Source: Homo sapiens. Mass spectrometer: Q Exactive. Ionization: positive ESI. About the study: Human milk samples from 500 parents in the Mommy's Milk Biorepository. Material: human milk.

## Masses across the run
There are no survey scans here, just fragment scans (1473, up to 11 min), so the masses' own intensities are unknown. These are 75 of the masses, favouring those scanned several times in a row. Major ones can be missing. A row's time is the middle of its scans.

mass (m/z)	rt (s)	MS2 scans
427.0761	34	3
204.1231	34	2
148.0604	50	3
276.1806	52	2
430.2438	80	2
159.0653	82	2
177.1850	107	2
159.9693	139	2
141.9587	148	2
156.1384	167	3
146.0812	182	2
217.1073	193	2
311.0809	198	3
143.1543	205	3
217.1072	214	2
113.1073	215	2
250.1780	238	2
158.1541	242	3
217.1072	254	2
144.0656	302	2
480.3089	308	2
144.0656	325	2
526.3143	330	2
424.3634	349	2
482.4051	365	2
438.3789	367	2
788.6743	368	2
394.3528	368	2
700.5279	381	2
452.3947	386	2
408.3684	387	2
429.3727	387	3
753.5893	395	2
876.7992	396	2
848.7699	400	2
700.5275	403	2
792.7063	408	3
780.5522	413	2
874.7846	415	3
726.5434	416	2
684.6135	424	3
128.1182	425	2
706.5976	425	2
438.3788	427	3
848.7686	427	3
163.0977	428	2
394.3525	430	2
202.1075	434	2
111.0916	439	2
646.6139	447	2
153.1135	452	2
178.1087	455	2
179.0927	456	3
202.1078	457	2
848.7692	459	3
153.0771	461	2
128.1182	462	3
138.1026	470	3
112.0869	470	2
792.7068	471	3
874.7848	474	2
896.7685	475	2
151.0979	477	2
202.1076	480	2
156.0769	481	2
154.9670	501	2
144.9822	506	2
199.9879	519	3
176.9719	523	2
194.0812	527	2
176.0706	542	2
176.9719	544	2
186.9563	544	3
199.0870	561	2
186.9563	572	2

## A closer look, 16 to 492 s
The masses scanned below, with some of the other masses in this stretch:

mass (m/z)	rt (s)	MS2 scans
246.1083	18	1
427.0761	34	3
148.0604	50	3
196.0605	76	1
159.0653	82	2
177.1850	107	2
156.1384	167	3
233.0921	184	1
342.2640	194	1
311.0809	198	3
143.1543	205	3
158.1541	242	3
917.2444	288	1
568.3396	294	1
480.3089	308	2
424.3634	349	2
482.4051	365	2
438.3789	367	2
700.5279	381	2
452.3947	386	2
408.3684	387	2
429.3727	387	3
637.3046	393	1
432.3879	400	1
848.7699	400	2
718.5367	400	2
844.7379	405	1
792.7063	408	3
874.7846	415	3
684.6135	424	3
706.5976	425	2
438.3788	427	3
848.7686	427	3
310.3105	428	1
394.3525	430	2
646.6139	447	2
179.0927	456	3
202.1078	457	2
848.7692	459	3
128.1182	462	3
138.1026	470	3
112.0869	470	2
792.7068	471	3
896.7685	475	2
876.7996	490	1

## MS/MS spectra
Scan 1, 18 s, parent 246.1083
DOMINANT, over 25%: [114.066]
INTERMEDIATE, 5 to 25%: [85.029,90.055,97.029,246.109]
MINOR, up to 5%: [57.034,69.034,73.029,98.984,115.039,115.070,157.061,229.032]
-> C9H16N3O5+; most likely C9H15N3O5 as [M+H]+. No structure assigned.
Peak formulas, by exact mass:
- 246.109 = C9H16N3O5+ precursor
- 114.066 = C4H8N3O+ loss of C5H8O4
- 97.029 = C5H5O2+ loss of C4H11N3O3
- 90.055 = C3H8NO2+ loss of C6H8N2O3
- 85.029 = C4H5O2+ loss of C5H11N3O3

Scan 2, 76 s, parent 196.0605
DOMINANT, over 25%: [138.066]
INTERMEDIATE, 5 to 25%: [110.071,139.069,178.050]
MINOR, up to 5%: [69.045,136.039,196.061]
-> The ion is C9H10NO4+.

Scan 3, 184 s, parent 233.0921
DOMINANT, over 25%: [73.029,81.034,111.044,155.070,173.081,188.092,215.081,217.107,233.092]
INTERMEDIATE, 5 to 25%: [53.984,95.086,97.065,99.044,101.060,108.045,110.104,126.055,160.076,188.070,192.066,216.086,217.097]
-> The ion is C12H13N2O3+.
Peak formulas, by exact mass:
- 233.092 = C12H13N2O3+ precursor
- 215.081 = C12H11N2O2+ loss of H2O
- 192.066 = C10H10NO3+ loss of C2H3N
- 188.070 = C11H10NO2+ loss of CH3NO
- 160.076 = C10H10NO+ loss of C2H3NO2
- 155.070 = C8H11O3+ loss of C4H2N2
- 126.055 = C6H8NO2+ loss of C6H5NO
- 111.044 = C6H7O2+ loss of C6H6N2O
- 108.045 = C6H6NO+ loss of C6H7NO2
- 101.060 = C5H9O2+ loss of C7H4N2O
- 99.044 = C5H7O2+ loss of C7H6N2O
- 97.065 = C6H9O+ loss of C6H4N2O2
- 81.034 = C5H5O+ loss of C7H8N2O2
- 73.029 = C3H5O2+ loss of C9H8N2O

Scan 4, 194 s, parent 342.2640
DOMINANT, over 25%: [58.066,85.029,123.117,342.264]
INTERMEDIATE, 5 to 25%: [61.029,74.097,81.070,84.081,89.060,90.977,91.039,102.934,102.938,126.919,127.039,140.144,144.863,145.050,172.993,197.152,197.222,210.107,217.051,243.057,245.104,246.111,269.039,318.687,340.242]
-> Tentative composition C19H36NO4+.
Peak formulas, by exact mass:
- 342.264 = C19H36NO4+ precursor
- 145.050 = C6H9O4+ loss of C13H27N
- 140.144 = C9H18N+
- 127.039 = C6H7O3+
- 123.117 = C9H15+
- 91.039 = C3H7O3+
- 85.029 = C4H5O2+
- 84.081 = C5H10N+
- 81.070 = C6H9+
- 74.097 = C4H12N+
- 61.029 = C2H5O2+
- 58.066 = C3H8N+

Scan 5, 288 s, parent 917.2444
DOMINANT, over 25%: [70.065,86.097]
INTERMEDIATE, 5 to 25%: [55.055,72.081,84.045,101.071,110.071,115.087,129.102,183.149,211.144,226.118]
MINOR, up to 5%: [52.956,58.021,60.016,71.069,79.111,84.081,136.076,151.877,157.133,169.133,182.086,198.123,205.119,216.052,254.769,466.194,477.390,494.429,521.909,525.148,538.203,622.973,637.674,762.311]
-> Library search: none. No confident formula. Small ions: 129.102 C6H13N2O+, 115.087 C5H11N2O+, 110.071 C5H8N3+, 101.071 C4H9N2O+, 86.097 C5H12N+, 84.045 C4H6NO+, 72.081 C4H10N+, 70.065 C4H8N+. Commonly read as 86.097 (leucine or isoleucine immonium), 84.045 (glutamate or glutamine fragment), 70.065 (proline immonium), though other structures fit.

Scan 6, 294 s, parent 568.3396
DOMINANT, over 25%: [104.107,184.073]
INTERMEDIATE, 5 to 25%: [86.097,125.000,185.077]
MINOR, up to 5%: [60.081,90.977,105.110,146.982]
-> Tentatively the lipid LPC 22:6 (C30H50NO7P, [M+H]+).
Peak formulas, by exact mass:
- 184.073 = C5H15NO4P+
- 125.000 = C2H6O4P+
- 104.107 = C5H14NO+
- 86.097 = C5H12N+
- 60.081 = C3H10N+

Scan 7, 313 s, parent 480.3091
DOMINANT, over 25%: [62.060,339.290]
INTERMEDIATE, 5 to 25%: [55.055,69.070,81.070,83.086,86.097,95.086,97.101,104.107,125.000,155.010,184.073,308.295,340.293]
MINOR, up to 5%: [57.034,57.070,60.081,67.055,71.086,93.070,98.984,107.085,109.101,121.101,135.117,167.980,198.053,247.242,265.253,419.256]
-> The ion is C23H47NO7P+.
Peak formulas, by exact mass:
- 339.290 = C21H39O3+ loss of C2H8NO4P
- 308.295 = C20H38NO+ loss of C3H9O6P
- 265.253 = C18H33O+
- 184.073 = C5H15NO4P+
- 155.010 = C3H8O5P+
- 125.000 = C2H6O4P+
- 121.101 = C9H13+
- 109.101 = C8H13+
- 104.107 = C5H14NO+
- 97.101 = C7H13+
- 95.086 = C7H11+
- 86.097 = C5H12N+
- 83.086 = C6H11+
- 81.070 = C6H9+
- 69.070 = C5H9+
- 67.055 = C5H7+
- 62.060 = C2H8NO+
- 57.070 = C4H9+
- 55.055 = C4H7+

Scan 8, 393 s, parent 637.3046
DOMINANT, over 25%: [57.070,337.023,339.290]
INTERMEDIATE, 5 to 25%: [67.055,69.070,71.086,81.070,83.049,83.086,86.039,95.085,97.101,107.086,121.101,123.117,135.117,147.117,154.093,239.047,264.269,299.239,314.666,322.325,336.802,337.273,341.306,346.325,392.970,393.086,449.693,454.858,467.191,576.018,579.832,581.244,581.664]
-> Tentative composition C33H51O8P2+. Another ion of the same compound would help confirm this.
Peak formulas, by exact mass:
- 581.244 = C29H43O8P2+ loss of C4H8
- 393.086 = C15H23O8P2+
- 341.306 = C21H41O3+
- 339.290 = C21H39O3+
- 239.047 = C11H12O4P+
- 147.117 = C11H15+
- 135.117 = C10H15+
- 123.117 = C9H15+
- 121.101 = C9H13+
- 107.086 = C8H11+
- 97.101 = C7H13+
- 95.085 = C7H11+
- 83.086 = C6H11+
- 83.049 = C5H7O+
- 81.070 = C6H9+
- 71.086 = C5H11+
- 69.070 = C5H9+
- 67.055 = C5H7+
- 57.070 = C4H9+

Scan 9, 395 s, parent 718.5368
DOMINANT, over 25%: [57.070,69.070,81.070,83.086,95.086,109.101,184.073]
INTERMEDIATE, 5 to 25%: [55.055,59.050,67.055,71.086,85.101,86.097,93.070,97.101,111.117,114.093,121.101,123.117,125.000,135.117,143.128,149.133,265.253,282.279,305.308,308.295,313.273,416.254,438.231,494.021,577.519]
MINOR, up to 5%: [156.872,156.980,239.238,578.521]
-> The ion is C39H77NO8P+.
Peak formulas, by exact mass:
- 577.519 = C37H69O4+ loss of C2H8NO4P
- 313.273 = C19H37O3+
- 308.295 = C20H38NO+
- 282.279 = C18H36NO+
- 265.253 = C18H33O+
- 184.073 = C5H15NO4P+
- 149.133 = C11H17+
- 135.117 = C10H15+
- 125.000 = C2H6O4P+
- 123.117 = C9H15+
- 121.101 = C9H13+
- 111.117 = C8H15+
- 109.101 = C8H13+
- 97.101 = C7H13+
- 95.086 = C7H11+
- 93.070 = C7H9+
- 86.097 = C5H12N+
- 85.101 = C6H13+
- 83.086 = C6H11+
- 81.070 = C6H9+
- 71.086 = C5H11+
- 69.070 = C5H9+
- 67.055 = C5H7+
- 59.050 = C3H7O+
- 57.070 = C4H9+
- 55.055 = C4H7+

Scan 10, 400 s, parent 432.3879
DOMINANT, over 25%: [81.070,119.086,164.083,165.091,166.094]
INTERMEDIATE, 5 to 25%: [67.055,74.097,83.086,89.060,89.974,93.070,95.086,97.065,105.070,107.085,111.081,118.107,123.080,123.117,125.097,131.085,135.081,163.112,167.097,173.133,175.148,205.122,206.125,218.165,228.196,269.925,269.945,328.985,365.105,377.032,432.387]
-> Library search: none. No confident formula. Small ions: 173.133 C13H17+, 165.091 C10H13O2+, 163.112 C11H15O+, 135.081 C9H11O+, 131.085 C10H11+, 125.097 C8H13O+, 123.117 C9H15+, 123.080 C8H11O+, 119.086 C9H11+, 111.081 C7H11O+, 107.085 C8H11+, 105.070 C8H9+, 97.065 C6H9O+, 95.086 C7H11+, 93.070 C7H9+, 89.060 C4H9O2+, 83.086 C6H11+, 81.070 C6H9+, 74.097 C4H12N+, 67.055 C5H7+.

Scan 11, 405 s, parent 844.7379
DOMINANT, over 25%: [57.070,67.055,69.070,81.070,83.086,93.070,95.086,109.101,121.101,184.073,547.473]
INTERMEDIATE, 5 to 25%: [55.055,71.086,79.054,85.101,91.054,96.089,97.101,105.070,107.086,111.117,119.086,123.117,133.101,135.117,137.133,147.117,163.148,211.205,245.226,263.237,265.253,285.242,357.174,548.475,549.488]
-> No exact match. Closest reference: TG 54:5 ([M+NH4]+ 898.7858), shifted by -54.0470 (-C4H6). Likely C53H94O6, observed as [M+NH4]+. The scaffold is a hypothesis.
Peak formulas, by exact mass:
- 547.473 = C35H63O4+
- 285.242 = C17H33O3+
- 265.253 = C18H33O+
- 263.237 = C18H31O+
- 245.226 = C18H29+
- 211.205 = C14H27O+
- 163.148 = C12H19+
- 147.117 = C11H15+
- 137.133 = C10H17+
- 135.117 = C10H15+
- 133.101 = C10H13+
- 123.117 = C9H15+
- 121.101 = C9H13+
- 119.086 = C9H11+
- 111.117 = C8H15+
- 109.101 = C8H13+
- 107.086 = C8H11+
- 105.070 = C8H9+
- 97.101 = C7H13+
- 95.086 = C7H11+
- 93.070 = C7H9+
- 91.054 = C7H7+
- 83.086 = C6H11+
- 81.070 = C6H9+
- 79.054 = C6H7+
- 69.070 = C5H9+
- 67.055 = C5H7+
- 57.070 = C4H9+
- 55.055 = C4H7+

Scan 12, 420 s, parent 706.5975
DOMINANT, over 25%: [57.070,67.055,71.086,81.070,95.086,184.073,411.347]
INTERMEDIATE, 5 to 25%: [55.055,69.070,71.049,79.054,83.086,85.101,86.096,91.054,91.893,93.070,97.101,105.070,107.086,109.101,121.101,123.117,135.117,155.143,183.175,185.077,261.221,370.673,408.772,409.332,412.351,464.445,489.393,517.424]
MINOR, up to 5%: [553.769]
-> Precursor ion composition C43H80NO6+; no structure assigned.
Peak formulas, by exact mass:
- 517.424 = C33H57O4+ loss of C10H23NO2
- 489.393 = C31H53O4+
- 464.445 = C30H58NO2+
- 411.347 = C25H47O4+
- 409.332 = C25H45O4+
- 261.221 = C18H29O+
- 183.175 = C12H23O+
- 155.143 = C10H19O+
- 135.117 = C10H15+
- 123.117 = C9H15+
- 121.101 = C9H13+
- 109.101 = C8H13+
- 107.086 = C8H11+
- 105.070 = C8H9+
- 97.101 = C7H13+
- 95.086 = C7H11+
- 93.070 = C7H9+
- 91.054 = C7H7+
- 85.101 = C6H13+
- 83.086 = C6H11+
- 81.070 = C6H9+
- 79.054 = C6H7+
- 71.086 = C5H11+
- 71.049 = C4H7O+
- 69.070 = C5H9+
- 67.055 = C5H7+
- 57.070 = C4H9+
- 55.055 = C4H7+

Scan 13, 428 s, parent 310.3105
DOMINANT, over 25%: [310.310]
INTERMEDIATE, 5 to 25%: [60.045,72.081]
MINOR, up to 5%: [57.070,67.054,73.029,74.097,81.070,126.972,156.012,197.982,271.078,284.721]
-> The ion is C20H40NO+.
Peak formulas, by exact mass:
- 310.310 = C20H40NO+ precursor
- 81.070 = C6H9+
- 74.097 = C4H12N+
- 72.081 = C4H10N+
- 67.054 = C5H7+
- 60.045 = C2H6NO+
- 57.070 = C4H9+

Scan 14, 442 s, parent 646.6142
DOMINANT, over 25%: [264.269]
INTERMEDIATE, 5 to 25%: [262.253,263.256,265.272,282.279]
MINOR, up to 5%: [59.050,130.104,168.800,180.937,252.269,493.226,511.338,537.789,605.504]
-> Cer 18:1;O2/24:2, C42H79NO3, [M+H]+; ceramide by its class-specific fragments.
Peak formulas, by exact mass:
- 282.279 = C18H36NO+
- 264.269 = C18H34N+
- 262.253 = C18H32N+
- 252.269 = C17H34N+
- 59.050 = C3H7O+

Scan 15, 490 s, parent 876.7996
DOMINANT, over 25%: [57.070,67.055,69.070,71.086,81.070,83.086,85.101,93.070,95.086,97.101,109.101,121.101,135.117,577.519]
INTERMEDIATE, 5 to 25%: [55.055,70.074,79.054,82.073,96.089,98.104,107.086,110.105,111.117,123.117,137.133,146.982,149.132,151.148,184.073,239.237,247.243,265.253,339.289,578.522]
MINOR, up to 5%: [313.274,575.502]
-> C55H106NO6+; most likely C55H102O6 as [M+NH4]+. No structure assigned.
Peak formulas, by exact mass:
- 577.519 = C37H69O4+
- 575.502 = C37H67O4+
- 339.289 = C21H39O3+
- 313.274 = C19H37O3+
- 265.253 = C18H33O+
- 247.243 = C18H31+
- 239.237 = C16H31O+
- 151.148 = C11H19+
- 149.132 = C11H17+
- 137.133 = C10H17+
- 135.117 = C10H15+
- 123.117 = C9H15+
- 121.101 = C9H13+
- 111.117 = C8H15+
- 109.101 = C8H13+
- 107.086 = C8H11+
- 97.101 = C7H13+
- 95.086 = C7H11+
- 93.070 = C7H9+
- 85.101 = C6H13+
- 83.086 = C6H11+
- 81.070 = C6H9+
- 79.054 = C6H7+
- 71.086 = C5H11+
- 69.070 = C5H9+
- 67.055 = C5H7+
- 57.070 = C4H9+
- 55.055 = C4H7+

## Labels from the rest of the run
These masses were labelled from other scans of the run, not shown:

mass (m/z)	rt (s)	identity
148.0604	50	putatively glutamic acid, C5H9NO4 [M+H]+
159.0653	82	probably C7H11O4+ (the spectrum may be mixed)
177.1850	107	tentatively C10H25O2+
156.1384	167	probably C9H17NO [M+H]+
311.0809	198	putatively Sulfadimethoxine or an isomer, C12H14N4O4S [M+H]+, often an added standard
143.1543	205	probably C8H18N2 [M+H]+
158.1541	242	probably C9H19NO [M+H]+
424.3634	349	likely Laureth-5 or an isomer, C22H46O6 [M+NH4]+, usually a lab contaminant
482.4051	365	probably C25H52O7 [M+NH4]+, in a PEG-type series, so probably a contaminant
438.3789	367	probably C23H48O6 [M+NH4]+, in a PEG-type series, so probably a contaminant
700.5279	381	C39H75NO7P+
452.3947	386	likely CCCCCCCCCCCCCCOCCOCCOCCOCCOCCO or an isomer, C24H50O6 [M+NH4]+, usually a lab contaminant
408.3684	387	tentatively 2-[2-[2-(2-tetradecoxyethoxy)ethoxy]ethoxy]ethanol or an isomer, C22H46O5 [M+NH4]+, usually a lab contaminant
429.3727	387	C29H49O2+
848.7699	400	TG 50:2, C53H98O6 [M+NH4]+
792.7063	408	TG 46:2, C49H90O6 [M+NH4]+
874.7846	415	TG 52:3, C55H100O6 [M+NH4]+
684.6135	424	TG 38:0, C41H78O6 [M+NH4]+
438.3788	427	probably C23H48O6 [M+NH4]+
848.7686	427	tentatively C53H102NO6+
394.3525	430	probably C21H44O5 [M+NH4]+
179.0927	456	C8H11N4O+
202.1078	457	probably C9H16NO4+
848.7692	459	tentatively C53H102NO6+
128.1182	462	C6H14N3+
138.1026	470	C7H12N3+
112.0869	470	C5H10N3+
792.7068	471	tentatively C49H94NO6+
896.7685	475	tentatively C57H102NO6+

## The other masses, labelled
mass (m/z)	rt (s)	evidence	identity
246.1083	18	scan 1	probably C9H15N3O5 [M+H]+
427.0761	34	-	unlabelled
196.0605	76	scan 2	probably C9H10NO4+
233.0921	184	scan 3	C12H13N2O3+
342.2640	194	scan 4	tentatively C19H36NO4+
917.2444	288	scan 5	unlabelled
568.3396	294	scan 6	tentatively LPC 22:6, C30H50NO7P [M+H]+
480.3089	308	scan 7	C23H47NO7P+
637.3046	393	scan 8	tentatively C33H51O8P2+
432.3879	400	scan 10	unlabelled
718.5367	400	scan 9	C39H77NO8P+
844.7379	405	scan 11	probably C53H94O6 [M+NH4]+
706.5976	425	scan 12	C43H80NO6+
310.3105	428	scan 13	C20H40NO+
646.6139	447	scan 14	Cer 18:1;O2/24:2, C42H79NO3 [M+H]+
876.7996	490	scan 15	probably C55H102O6 [M+NH4]+